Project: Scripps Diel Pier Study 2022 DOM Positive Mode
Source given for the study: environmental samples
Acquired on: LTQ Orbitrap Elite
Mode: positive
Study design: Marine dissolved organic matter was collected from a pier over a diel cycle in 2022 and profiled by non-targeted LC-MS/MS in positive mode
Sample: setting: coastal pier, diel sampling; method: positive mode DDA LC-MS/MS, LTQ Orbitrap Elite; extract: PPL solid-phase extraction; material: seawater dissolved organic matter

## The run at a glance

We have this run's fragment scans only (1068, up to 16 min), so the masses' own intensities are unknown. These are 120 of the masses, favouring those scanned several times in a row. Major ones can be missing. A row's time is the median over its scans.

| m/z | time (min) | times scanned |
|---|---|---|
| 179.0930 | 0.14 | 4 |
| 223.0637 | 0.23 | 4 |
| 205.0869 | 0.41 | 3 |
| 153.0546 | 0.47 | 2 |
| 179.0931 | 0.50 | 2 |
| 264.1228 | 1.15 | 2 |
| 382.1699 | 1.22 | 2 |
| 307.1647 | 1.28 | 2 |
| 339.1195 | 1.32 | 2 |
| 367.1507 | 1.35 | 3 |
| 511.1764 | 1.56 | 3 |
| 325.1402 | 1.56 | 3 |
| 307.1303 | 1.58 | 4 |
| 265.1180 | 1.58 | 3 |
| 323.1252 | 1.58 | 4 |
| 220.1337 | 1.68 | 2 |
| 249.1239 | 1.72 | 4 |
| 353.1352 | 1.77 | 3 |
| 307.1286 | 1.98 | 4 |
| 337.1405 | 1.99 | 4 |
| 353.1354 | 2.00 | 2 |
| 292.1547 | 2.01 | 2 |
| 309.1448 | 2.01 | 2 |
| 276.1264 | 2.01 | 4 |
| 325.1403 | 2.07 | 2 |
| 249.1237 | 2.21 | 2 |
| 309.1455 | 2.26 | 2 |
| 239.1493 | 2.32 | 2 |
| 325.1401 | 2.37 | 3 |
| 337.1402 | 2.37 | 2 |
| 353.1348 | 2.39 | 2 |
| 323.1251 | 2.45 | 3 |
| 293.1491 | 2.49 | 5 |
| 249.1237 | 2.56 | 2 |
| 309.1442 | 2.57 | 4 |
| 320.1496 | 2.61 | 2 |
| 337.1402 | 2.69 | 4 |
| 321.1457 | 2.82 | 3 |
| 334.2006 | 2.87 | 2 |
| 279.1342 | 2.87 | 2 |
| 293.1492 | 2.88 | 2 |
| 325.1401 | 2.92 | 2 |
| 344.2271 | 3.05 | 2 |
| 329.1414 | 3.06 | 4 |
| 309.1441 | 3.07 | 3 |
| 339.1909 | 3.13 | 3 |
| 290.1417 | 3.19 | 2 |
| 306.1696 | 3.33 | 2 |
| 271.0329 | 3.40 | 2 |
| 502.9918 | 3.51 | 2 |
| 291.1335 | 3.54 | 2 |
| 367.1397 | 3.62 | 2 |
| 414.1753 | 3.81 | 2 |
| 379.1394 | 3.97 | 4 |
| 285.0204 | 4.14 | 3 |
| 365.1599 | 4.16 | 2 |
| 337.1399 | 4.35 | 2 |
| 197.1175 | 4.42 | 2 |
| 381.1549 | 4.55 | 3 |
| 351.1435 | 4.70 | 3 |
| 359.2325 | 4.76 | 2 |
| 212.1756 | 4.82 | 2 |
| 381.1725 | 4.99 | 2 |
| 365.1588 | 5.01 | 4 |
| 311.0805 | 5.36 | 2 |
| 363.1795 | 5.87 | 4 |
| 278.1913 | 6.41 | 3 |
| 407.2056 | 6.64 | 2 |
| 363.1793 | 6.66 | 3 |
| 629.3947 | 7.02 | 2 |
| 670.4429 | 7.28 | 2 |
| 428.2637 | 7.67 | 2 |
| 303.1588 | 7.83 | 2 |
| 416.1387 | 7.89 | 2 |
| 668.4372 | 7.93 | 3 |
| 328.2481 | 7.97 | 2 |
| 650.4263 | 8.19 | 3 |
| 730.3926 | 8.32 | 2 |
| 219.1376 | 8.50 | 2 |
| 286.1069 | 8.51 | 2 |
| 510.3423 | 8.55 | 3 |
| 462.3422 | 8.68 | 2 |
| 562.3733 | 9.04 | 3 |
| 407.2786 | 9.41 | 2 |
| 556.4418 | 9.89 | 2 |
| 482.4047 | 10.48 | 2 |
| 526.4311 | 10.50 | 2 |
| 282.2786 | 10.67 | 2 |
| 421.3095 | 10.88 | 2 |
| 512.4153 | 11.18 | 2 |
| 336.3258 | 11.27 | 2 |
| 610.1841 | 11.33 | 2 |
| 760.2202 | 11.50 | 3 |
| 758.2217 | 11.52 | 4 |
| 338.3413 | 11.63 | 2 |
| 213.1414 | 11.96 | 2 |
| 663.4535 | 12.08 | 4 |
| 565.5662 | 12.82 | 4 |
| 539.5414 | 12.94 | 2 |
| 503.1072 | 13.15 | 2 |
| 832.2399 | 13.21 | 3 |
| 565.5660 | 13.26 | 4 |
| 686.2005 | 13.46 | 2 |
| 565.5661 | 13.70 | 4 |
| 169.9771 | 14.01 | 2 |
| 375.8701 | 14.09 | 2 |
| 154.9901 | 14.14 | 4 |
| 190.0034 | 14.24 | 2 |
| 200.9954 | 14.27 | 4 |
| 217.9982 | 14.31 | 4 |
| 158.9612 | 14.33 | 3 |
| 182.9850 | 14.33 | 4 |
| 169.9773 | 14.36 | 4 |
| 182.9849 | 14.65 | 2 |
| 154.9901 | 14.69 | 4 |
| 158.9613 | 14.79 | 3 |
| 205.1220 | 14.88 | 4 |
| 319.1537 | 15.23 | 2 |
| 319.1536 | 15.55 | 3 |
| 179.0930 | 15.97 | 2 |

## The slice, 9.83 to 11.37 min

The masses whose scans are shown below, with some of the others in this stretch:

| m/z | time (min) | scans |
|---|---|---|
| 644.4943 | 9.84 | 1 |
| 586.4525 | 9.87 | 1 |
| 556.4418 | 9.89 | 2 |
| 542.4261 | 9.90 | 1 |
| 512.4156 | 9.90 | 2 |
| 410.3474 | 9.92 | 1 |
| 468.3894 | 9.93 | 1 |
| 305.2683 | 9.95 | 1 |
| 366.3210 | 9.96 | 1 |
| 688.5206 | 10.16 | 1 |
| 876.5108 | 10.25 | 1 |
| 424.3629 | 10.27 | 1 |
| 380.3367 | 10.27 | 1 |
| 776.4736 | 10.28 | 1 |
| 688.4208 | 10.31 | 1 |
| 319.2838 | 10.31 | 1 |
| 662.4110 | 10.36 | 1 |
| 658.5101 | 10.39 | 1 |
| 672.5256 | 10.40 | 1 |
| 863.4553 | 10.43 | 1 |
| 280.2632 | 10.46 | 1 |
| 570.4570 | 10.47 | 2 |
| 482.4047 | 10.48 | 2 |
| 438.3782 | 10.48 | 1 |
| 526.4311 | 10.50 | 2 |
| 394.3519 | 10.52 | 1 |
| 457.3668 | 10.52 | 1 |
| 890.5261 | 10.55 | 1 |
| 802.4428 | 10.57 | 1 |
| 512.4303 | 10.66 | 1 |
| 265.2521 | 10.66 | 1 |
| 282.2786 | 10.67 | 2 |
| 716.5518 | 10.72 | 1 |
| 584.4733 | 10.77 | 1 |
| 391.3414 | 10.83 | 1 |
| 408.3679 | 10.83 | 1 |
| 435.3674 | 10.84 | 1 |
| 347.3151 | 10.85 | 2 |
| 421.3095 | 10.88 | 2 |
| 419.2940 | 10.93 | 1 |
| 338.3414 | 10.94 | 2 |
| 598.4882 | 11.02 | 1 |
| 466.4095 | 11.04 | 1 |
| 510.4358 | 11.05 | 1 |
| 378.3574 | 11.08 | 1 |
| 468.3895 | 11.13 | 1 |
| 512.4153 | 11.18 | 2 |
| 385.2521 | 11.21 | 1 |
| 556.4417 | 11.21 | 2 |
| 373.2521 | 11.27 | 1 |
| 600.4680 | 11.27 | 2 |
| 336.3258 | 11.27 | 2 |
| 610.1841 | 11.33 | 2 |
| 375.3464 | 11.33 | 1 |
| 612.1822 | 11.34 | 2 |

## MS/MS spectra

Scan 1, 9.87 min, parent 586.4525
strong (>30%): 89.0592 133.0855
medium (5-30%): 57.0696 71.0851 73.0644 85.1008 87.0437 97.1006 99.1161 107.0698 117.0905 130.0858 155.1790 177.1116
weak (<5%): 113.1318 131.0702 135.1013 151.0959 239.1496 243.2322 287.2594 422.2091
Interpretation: The ion is C29H64NO10+. Class: Organooxygen compounds.
Peaks:
  57.0696 C4H9+
  71.0851 C5H11+
  73.0644 C4H9O+
  85.1008 C6H13+
  87.0437 C4H7O2+
  89.0592 C4H9O2+
  97.1006 C7H13+
  99.1161 C7H15+
  107.0698 C4H11O3+
  117.0905 C6H13O2+
  133.0855 C6H13O3+
  155.1790 C11H23+
  177.1116 C8H17O4+

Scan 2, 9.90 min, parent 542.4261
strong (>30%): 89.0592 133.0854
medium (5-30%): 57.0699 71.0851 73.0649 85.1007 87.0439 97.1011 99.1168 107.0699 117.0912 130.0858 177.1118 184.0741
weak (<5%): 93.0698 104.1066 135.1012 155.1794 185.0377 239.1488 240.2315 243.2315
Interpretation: The ion is C27H60NO9+. Class: Organooxygen compounds.
Peaks:
  57.0699 C4H9+
  71.0851 C5H11+
  73.0649 C4H9O+
  85.1007 C6H13+
  87.0439 C4H7O2+
  89.0592 C4H9O2+
  97.1011 C7H13+
  99.1168 C7H15+
  107.0699 C4H11O3+
  117.0912 C6H13O2+
  133.0854 C6H13O3+
  177.1118 C8H17O4+

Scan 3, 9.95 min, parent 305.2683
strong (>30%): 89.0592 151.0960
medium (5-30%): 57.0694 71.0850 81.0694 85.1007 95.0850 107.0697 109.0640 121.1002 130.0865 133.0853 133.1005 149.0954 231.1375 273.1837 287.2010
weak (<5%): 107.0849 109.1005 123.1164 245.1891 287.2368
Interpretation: C17H37O4+; most likely C17H36O4 as [M+H]+. No structure assigned. Class: Organooxygen compounds.
Peaks:
  57.0694 C4H9+
  71.0850 C5H11+
  81.0694 C6H9+
  85.1007 C6H13+
  95.0850 C7H11+
  107.0697 C4H11O3+
  107.0849 C8H11+
  109.0640 C7H9O+
  109.1005 C8H13+
  121.1002 C9H13+
  123.1164 C9H15+
  133.1005 C10H13+
  151.0960 C6H15O4+
Structure candidates for C17H36O4 [M+H]+, most likely first:
  2-[2-(2-undecoxyethoxy)ethoxy]ethanol, CCCCCCCCCCCOCCOCCOCCO (0.44)
  none of these (0.56)

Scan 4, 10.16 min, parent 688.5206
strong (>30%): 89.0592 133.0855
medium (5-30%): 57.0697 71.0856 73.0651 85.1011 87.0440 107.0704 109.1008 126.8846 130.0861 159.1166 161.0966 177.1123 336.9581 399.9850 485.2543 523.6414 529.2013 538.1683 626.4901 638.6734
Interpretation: C34H74NO12+; most likely C34H70O12 as [M+NH4]+. No structure assigned.
Peaks:
  57.0697 C4H9+
  71.0856 C5H11+
  73.0651 C4H9O+
  85.1011 C6H13+
  87.0440 C4H7O2+
  89.0592 C4H9O2+
  107.0704 C4H11O3+
  109.1008 C8H13+
  133.0855 C6H13O3+
  159.1166 C12H15+
Structure candidates for C34H70O12 [M+NH4]+, most likely first:
  CCCCCCCCCCCCOCCOCCOCCOCCOCCOCCOCCOCCOCCOCCOCCO (0.14)
  none of these (0.86)

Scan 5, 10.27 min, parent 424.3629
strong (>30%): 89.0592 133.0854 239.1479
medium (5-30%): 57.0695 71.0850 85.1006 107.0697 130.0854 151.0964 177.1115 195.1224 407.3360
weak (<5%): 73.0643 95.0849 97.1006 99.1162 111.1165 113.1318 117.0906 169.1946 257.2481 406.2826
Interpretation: [M+NH4]+ of C22H46O6: Laureth-5, CCCCCCCCCCCCOCCOCCOCCOCCOCCO, or an isomer much like it. Class: Organooxygen compounds.
Peaks:
  57.0695 C4H9+
  71.0850 C5H11+
  85.1006 C6H13+
  107.0697 C4H11O3+
  111.1165 C8H15+
  151.0964 C6H15O4+
  195.1224 C8H19O5+
  239.1479 C10H23O6+
  407.3360 C22H47O6+
Structure candidates for C22H46O6 [M+NH4]+, most likely first:
  Laureth-5, CCCCCCCCCCCCOCCOCCOCCOCCOCCO (0.40)
  none of these (0.60)

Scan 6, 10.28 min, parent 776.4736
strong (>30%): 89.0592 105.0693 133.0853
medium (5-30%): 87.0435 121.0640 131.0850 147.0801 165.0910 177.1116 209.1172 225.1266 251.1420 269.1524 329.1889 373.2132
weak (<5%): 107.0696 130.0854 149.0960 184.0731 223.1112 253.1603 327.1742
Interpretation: Fragments with one fitting formula: 133.0853 C6H13O3+, 131.0850 C10H11+, 121.0640 C8H9O+, 105.0693 C8H9+, 89.0592 C4H9O2+, 87.0435 C4H7O2+. Formula: undetermined. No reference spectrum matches.

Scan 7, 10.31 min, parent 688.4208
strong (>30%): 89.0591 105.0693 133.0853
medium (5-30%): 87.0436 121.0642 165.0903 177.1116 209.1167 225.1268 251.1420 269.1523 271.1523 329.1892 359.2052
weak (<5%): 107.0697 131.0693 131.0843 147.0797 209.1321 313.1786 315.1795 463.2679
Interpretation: Fragments with one fitting formula: 165.0903 C10H13O2+, 133.0853 C6H13O3+, 121.0642 C8H9O+, 105.0693 C8H9+, 89.0591 C4H9O2+, 87.0436 C4H7O2+. Formula: undetermined. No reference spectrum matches.

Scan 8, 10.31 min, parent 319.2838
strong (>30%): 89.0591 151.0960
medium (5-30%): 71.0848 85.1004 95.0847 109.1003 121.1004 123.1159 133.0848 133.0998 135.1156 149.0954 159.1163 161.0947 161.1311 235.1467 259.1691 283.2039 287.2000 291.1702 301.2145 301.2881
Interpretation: Best ion formula, uncertain: C18H39O4+.
Peaks:
  71.0848 C5H11+
  85.1004 C6H13+
  95.0847 C7H11+
  109.1003 C8H13+
  121.1004 C9H13+
  123.1159 C9H15+
  133.0998 C10H13+
  135.1156 C10H15+
  151.0960 C6H15O4+
  161.1311 C12H17+
Structure candidates for C18H38O4 [M+H]+, most likely first:
  Triethylene Glycol Monododecyl Ether, CCCCCCCCCCCCOCCOCCOCCO (0.05)
  2-[2-[2-(9-methylundecoxy)ethoxy]ethoxy]ethanol, CCC(C)CCCCCCCCOCCOCCOCCO (0.04)
  2-[2-[2-(10-methylundecoxy)ethoxy]ethoxy]ethanol, CC(C)CCCCCCCCCOCCOCCOCCO (0.04)
  2-[2-[2-(2-methylundecoxy)ethoxy]ethoxy]ethanol, CCCCCCCCCC(C)COCCOCCOCCO (0.03)
  none of these (0.84)

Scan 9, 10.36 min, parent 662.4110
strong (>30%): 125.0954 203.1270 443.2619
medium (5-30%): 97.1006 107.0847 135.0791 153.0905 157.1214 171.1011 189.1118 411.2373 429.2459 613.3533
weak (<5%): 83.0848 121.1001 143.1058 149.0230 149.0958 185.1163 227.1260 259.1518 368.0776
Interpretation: C33H60NO12+; most likely C33H56O12 as [M+NH4]+. No structure assigned.
Peaks:
  97.1006 C7H13+
  107.0847 C8H11+
  125.0954 C8H13O+
  135.0791 C9H11O+
  149.0230 C8H5O3+
  153.0905 C9H13O2+
  157.1214 C9H17O2+
  171.1011 C9H15O3+
  189.1118 C9H17O4+
  203.1270 C10H19O4+
  259.1518 C13H23O5+
  429.2459 C22H37O8+
  443.2619 C23H39O8+
  613.3533 C32H53O11+
Structure candidates for C33H56O12 [M+NH4]+, most likely first:
  COC(=O)CCCCCCCC(=O)OCC(COC(=O)CCCCCCCC(=O)OC)OC(=O)CCCCCCCC(=O)OC (in silico) (0.17)
  none of these (0.83)

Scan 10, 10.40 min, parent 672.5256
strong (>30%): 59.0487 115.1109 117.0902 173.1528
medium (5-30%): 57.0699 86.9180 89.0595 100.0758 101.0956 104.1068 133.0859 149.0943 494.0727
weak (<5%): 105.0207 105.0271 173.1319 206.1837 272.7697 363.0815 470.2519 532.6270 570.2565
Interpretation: C34H74NO11+; most likely C34H70O11 as [M+NH4]+. No structure assigned. Class: Organooxygen compounds.
Peaks:
  57.0699 C4H9+
  59.0487 C3H7O+
  89.0595 C4H9O2+
  101.0956 C6H13O+
  115.1109 C7H15O+
  117.0902 C6H13O2+
  133.0859 C6H13O3+
  173.1319 C13H17+
  173.1528 C10H21O2+
Structure candidates for C34H70O11 [M+NH4]+, most likely first:
  CCCCOC(C)COC(C)COC(C)COC(C)COC(C)COC(C)COC(C)COC(C)COC(C)COC(C)CO (0.20)
  CCCCOCC(C)OCC(C)OCC(C)OCC(C)OCC(C)OCC(C)OCC(C)OCC(C)OCC(C)OCC(C)O (in silico) (0.18)
  none of these (0.62)

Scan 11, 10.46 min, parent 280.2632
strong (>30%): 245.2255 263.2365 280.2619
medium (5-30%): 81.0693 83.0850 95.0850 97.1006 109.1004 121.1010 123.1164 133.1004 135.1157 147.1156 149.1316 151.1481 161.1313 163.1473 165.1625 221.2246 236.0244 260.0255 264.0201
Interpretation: The ion is C18H34NO+.
Peaks:
  81.0693 C6H9+
  83.0850 C6H11+
  95.0850 C7H11+
  97.1006 C7H13+
  109.1004 C8H13+
  121.1010 C9H13+
  123.1164 C9H15+
  133.1004 C10H13+
  135.1157 C10H15+
  147.1156 C11H15+
  149.1316 C11H17+
  151.1481 C11H19+
  163.1473 C12H19+
  165.1625 C12H21+
  221.2246 C16H29+
  245.2255 C18H29+
  263.2365 C18H31O+
  280.2619 precursor

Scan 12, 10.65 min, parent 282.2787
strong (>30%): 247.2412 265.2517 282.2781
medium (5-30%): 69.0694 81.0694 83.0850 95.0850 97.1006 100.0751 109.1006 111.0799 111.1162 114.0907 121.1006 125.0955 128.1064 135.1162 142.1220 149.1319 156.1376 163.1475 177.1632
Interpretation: Tentatively the lipid FA 18:1 amide (C18H35NO, [M+H]+).
Peaks:
  69.0694 C5H9+
  81.0694 C6H9+
  83.0850 C6H11+
  95.0850 C7H11+
  97.1006 C7H13+
  100.0751 C5H10NO+
  109.1006 C8H13+
  111.0799 C7H11O+
  111.1162 C8H15+
  114.0907 C6H12NO+
  121.1006 C9H13+
  125.0955 C8H13O+
  128.1064 C7H14NO+
  135.1162 C10H15+
  142.1220 C8H16NO+
  149.1319 C11H17+
  156.1376 C9H18NO+
  247.2412 C18H31+
  265.2517 C18H33O+
  282.2781 precursor

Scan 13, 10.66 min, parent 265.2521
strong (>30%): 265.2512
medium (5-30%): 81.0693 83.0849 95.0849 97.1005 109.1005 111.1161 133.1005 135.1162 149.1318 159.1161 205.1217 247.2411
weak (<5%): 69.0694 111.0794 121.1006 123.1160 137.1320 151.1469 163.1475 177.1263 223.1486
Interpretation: Comes out with scan 12, and together they fit one molecule, C18H35NO, as [M+H]+ there and [M+H-NH3]+ here. The ion is then C18H33O+.
Peaks:
  69.0694 C5H9+
  81.0693 C6H9+
  83.0849 C6H11+
  95.0849 C7H11+
  97.1005 C7H13+
  109.1005 C8H13+
  111.0794 C7H11O+
  111.1161 C8H15+
  121.1006 C9H13+
  123.1160 C9H15+
  133.1005 C10H13+
  135.1162 C10H15+
  137.1320 C10H17+
  149.1318 C11H17+
  151.1469 C11H19+
  163.1475 C12H19+
  247.2411 C18H31+
  265.2512 precursor

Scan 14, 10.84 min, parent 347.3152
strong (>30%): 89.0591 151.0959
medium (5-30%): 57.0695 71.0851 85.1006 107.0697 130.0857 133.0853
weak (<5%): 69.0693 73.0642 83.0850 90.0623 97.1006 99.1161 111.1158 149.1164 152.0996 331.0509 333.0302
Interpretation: [M+H]+ of C20H42O4; probably 2-[2-(2-tetradecoxyethoxy)ethoxy]ethanol, CCCCCCCCCCCCCCOCCOCCOCCO or a near isomer. Class: Organooxygen compounds.
Peaks:
  57.0695 C4H9+
  71.0851 C5H11+
  85.1006 C6H13+
  107.0697 C4H11O3+
  151.0959 C6H15O4+

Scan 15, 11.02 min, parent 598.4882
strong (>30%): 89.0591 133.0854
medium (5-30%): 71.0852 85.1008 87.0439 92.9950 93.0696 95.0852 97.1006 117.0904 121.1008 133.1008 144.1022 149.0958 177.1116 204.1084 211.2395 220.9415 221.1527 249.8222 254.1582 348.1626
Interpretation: Tentatively CCCCCCCCCCCCCCCOCCOCCOCCOCCOCCOCCOCCOCCO or a related isomer (C31H64O9, [M+NH4]+).
Peaks:
  71.0852 C5H11+
  85.1008 C6H13+
  87.0439 C4H7O2+
  93.0696 C7H9+
  95.0852 C7H11+
  97.1006 C7H13+
  117.0904 C6H13O2+
  121.1008 C9H13+
  133.1008 C10H13+
  149.0958 C10H13O+
  221.1527 C14H21O2+
  254.1582 C10H24NO6+

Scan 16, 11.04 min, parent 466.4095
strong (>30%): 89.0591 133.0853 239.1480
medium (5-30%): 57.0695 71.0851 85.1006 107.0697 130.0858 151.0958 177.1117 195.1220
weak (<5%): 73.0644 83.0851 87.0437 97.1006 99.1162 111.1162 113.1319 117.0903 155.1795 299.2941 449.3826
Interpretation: Tentatively CCCCCCCCCCCCCCCOCCOCCOCCOCCOCCO or a related isomer (C25H52O6, [M+NH4]+).
Peaks:
  57.0695 C4H9+
  71.0851 C5H11+
  83.0851 C6H11+
  85.1006 C6H13+
  97.1006 C7H13+
  107.0697 C4H11O3+
  151.0958 C6H15O4+
  195.1220 C8H19O5+
  239.1480 C10H23O6+

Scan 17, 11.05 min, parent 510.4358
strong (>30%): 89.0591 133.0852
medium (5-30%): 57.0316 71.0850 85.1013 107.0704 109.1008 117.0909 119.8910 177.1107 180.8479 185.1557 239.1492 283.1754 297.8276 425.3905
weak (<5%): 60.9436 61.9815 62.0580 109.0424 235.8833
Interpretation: Tentatively CCCCCCCCCCCCCCCOCCOCCOCCOCCOCCOCCO or a related isomer (C27H56O7, [M+NH4]+). Class: Organooxygen compounds.
Peaks:
  71.0850 C5H11+
  85.1013 C6H13+
  107.0704 C4H11O3+
  109.1008 C8H13+
  117.0909 C6H13O2+

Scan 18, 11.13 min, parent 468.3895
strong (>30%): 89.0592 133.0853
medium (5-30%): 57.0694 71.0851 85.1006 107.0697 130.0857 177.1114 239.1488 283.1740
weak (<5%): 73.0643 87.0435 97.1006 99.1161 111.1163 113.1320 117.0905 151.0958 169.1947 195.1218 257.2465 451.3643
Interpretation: Tentatively Hexaethylene glycol monododecyl ether, CCCCCCCCCCCCOCCOCCOCCOCCOCCOCCO or a related isomer (C24H50O7, [M+NH4]+). Class: Organooxygen compounds.
Peaks:
  57.0694 C4H9+
  71.0851 C5H11+
  85.1006 C6H13+
  107.0697 C4H11O3+
  111.1163 C8H15+
  117.0905 C6H13O2+
  195.1218 C8H19O5+
  257.2465 C16H33O2+
  283.1740 C12H27O7+

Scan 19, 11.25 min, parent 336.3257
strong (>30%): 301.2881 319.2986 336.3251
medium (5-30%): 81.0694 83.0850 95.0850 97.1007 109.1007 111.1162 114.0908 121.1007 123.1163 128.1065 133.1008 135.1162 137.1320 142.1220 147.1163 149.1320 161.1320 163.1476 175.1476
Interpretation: The ion is C22H42NO+.
Peaks:
  81.0694 C6H9+
  83.0850 C6H11+
  95.0850 C7H11+
  97.1007 C7H13+
  109.1007 C8H13+
  111.1162 C8H15+
  114.0908 C6H12NO+
  121.1007 C9H13+
  123.1163 C9H15+
  128.1065 C7H14NO+
  133.1008 C10H13+
  135.1162 C10H15+
  137.1320 C10H17+
  142.1220 C8H16NO+
  147.1163 C11H15+
  149.1320 C11H17+
  161.1320 C12H17+
  163.1476 C12H19+
  175.1476 C13H19+
  301.2881 C22H37+
  319.2986 C22H39O+
  336.3251 precursor

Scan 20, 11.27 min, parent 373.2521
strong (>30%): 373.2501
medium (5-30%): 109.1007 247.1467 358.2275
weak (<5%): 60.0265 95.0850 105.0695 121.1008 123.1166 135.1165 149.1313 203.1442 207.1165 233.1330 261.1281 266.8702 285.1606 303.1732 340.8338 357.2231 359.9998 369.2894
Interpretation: Best ion formula, uncertain: C27H33O+. A better scan would help confirm this.
Peaks:
  95.0850 C7H11+
  105.0695 C8H9+
  109.1007 C8H13+
  121.1008 C9H13+
  123.1166 C9H15+
  135.1165 C10H15+
  149.1313 C11H17+
  207.1165 C16H15+
  247.1467 C19H19+
  303.1732 C22H23O+
  358.2275 C26H30O+•
  373.2501 precursor

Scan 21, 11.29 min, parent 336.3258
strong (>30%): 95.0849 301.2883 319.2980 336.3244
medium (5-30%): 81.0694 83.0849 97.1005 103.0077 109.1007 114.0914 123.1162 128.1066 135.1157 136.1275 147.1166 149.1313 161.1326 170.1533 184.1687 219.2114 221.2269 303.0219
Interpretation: Tentatively the lipid FA 22:2 amide (C22H41NO, [M+H]+).
Peaks:
  81.0694 C6H9+
  83.0849 C6H11+
  95.0849 C7H11+
  97.1005 C7H13+
  109.1007 C8H13+
  114.0914 C6H12NO+
  123.1162 C9H15+
  128.1066 C7H14NO+
  135.1157 C10H15+
  147.1166 C11H15+
  149.1313 C11H17+
  161.1326 C12H17+
  170.1533 C10H20NO+
  184.1687 C11H22NO+
  301.2883 C22H37+
  319.2980 C22H39O+
  336.3244 precursor

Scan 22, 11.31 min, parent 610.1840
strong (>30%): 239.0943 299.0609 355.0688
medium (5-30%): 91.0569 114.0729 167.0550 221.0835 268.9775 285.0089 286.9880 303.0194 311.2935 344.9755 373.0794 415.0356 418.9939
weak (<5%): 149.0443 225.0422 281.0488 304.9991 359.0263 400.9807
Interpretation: Likely siloxane background ion.

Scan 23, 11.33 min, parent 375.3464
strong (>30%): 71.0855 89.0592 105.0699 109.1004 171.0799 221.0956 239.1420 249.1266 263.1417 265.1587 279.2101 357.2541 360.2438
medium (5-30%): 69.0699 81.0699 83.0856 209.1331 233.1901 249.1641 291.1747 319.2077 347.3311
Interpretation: The ion is C22H47O4+. A better scan would help confirm this.

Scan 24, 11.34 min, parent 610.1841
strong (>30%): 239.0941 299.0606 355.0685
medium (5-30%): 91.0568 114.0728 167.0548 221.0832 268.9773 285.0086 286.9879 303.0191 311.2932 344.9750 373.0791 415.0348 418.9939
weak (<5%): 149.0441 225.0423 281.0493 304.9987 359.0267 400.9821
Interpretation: Likely siloxane background ion.

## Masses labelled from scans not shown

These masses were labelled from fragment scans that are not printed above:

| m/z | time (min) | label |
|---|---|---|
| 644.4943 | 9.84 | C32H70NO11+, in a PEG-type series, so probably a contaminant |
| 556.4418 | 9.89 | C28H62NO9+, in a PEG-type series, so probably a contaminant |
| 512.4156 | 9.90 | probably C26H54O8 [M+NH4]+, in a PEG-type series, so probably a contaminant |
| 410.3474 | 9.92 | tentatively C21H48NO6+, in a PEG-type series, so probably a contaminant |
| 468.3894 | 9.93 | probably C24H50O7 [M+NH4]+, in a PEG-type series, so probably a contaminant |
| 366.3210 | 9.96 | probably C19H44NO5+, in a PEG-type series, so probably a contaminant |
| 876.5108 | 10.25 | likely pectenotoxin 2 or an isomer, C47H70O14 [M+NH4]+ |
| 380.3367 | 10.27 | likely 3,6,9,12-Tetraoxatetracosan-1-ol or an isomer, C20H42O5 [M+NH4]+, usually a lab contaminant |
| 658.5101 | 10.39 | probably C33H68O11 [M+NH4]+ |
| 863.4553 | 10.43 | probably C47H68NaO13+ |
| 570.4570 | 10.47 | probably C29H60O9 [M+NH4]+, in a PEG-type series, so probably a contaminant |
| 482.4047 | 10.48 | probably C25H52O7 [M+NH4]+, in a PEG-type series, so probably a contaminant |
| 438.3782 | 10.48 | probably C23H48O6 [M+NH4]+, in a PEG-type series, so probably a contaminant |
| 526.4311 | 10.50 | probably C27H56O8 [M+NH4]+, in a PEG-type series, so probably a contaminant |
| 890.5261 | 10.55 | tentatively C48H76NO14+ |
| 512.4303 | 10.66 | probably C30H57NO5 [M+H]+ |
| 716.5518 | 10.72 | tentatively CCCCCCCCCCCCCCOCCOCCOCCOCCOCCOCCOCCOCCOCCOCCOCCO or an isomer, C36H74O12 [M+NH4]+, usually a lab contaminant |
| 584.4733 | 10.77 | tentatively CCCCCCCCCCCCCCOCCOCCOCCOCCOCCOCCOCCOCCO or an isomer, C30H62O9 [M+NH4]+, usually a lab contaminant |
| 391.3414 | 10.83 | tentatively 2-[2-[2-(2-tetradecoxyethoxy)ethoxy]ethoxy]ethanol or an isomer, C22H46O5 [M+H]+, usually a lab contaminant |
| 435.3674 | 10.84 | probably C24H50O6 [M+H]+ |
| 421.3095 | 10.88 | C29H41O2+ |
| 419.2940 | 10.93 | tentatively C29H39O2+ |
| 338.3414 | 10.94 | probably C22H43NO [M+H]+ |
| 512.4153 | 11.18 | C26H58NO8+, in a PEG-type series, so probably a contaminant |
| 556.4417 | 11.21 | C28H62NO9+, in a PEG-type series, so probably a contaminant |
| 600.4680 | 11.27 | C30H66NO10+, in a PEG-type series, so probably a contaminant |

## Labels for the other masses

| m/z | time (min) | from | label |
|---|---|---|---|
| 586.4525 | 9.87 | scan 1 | C29H64NO10+, in a PEG-type series, so probably a contaminant |
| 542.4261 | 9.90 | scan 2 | C27H60NO9+, in a PEG-type series, so probably a contaminant |
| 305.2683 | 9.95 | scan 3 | probably C17H36O4 [M+H]+ |
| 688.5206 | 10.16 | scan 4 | probably C34H70O12 [M+NH4]+, in a PEG-type series, so probably a contaminant |
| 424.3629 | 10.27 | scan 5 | Laureth-5 or an isomer, C22H46O6 [M+NH4]+, usually a lab contaminant |
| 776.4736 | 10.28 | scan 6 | not assigned |
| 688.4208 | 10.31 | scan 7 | not assigned |
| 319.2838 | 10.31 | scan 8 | tentatively C18H39O4+ |
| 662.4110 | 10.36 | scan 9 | probably C33H56O12 [M+NH4]+ |
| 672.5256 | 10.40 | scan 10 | probably C34H70O11 [M+NH4]+ |
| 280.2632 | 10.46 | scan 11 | C18H34NO+ |
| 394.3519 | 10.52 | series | probably a PEG-type polymer or detergent, in a series with steps of C2H4O |
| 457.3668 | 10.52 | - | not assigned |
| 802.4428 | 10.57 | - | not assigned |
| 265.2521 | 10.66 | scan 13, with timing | probably [M+H-NH3]+ of the molecule that gives 282.2786 (tentatively FA 18:1 amide), usually a lab contaminant |
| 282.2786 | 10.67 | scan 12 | tentatively FA 18:1 amide, C18H35NO [M+H]+, usually a lab contaminant |
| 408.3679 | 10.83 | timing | probably [M+NH4]+ of the molecule that gives 391.3414 (C22H46O5), usually a lab contaminant |
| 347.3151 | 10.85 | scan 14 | likely 2-[2-(2-tetradecoxyethoxy)ethoxy]ethanol or an isomer, C20H42O4 [M+H]+, usually a lab contaminant |
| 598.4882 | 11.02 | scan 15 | tentatively CCCCCCCCCCCCCCCOCCOCCOCCOCCOCCOCCOCCOCCO or an isomer, C31H64O9 [M+NH4]+, usually a lab contaminant |
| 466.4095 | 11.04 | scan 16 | tentatively CCCCCCCCCCCCCCCOCCOCCOCCOCCOCCO or an isomer, C25H52O6 [M+NH4]+, usually a lab contaminant |
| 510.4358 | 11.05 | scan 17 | tentatively CCCCCCCCCCCCCCCOCCOCCOCCOCCOCCOCCO or an isomer, C27H56O7 [M+NH4]+, usually a lab contaminant |
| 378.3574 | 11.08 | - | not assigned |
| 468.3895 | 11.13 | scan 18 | tentatively Hexaethylene glycol monododecyl ether or an isomer, C24H50O7 [M+NH4]+, usually a lab contaminant |
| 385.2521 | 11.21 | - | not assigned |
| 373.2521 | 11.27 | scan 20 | tentatively C27H33O+ |
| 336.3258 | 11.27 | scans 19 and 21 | tentatively FA 22:2 amide, C22H41NO [M+H]+, usually a lab contaminant |
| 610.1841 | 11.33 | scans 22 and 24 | probably a siloxane background ion |
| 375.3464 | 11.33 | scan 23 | probably C22H47O4+ |
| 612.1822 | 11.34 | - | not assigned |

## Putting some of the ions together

- At 10.67 min, 2 masses probably come from one molecule, tentatively FA 18:1 amide (C18H35NO), usually a lab contaminant: 282.2786 [M+H]+ and 265.2521 [M+H-NH3]+.
- At 10.83 min, 2 masses probably come from one molecule, tentatively 2-[2-[2-(2-tetradecoxyethoxy)ethoxy]ethoxy]ethanol or an isomer (C22H46O5), usually a lab contaminant: 391.3414 [M+H]+ and 408.3679 [M+NH4]+.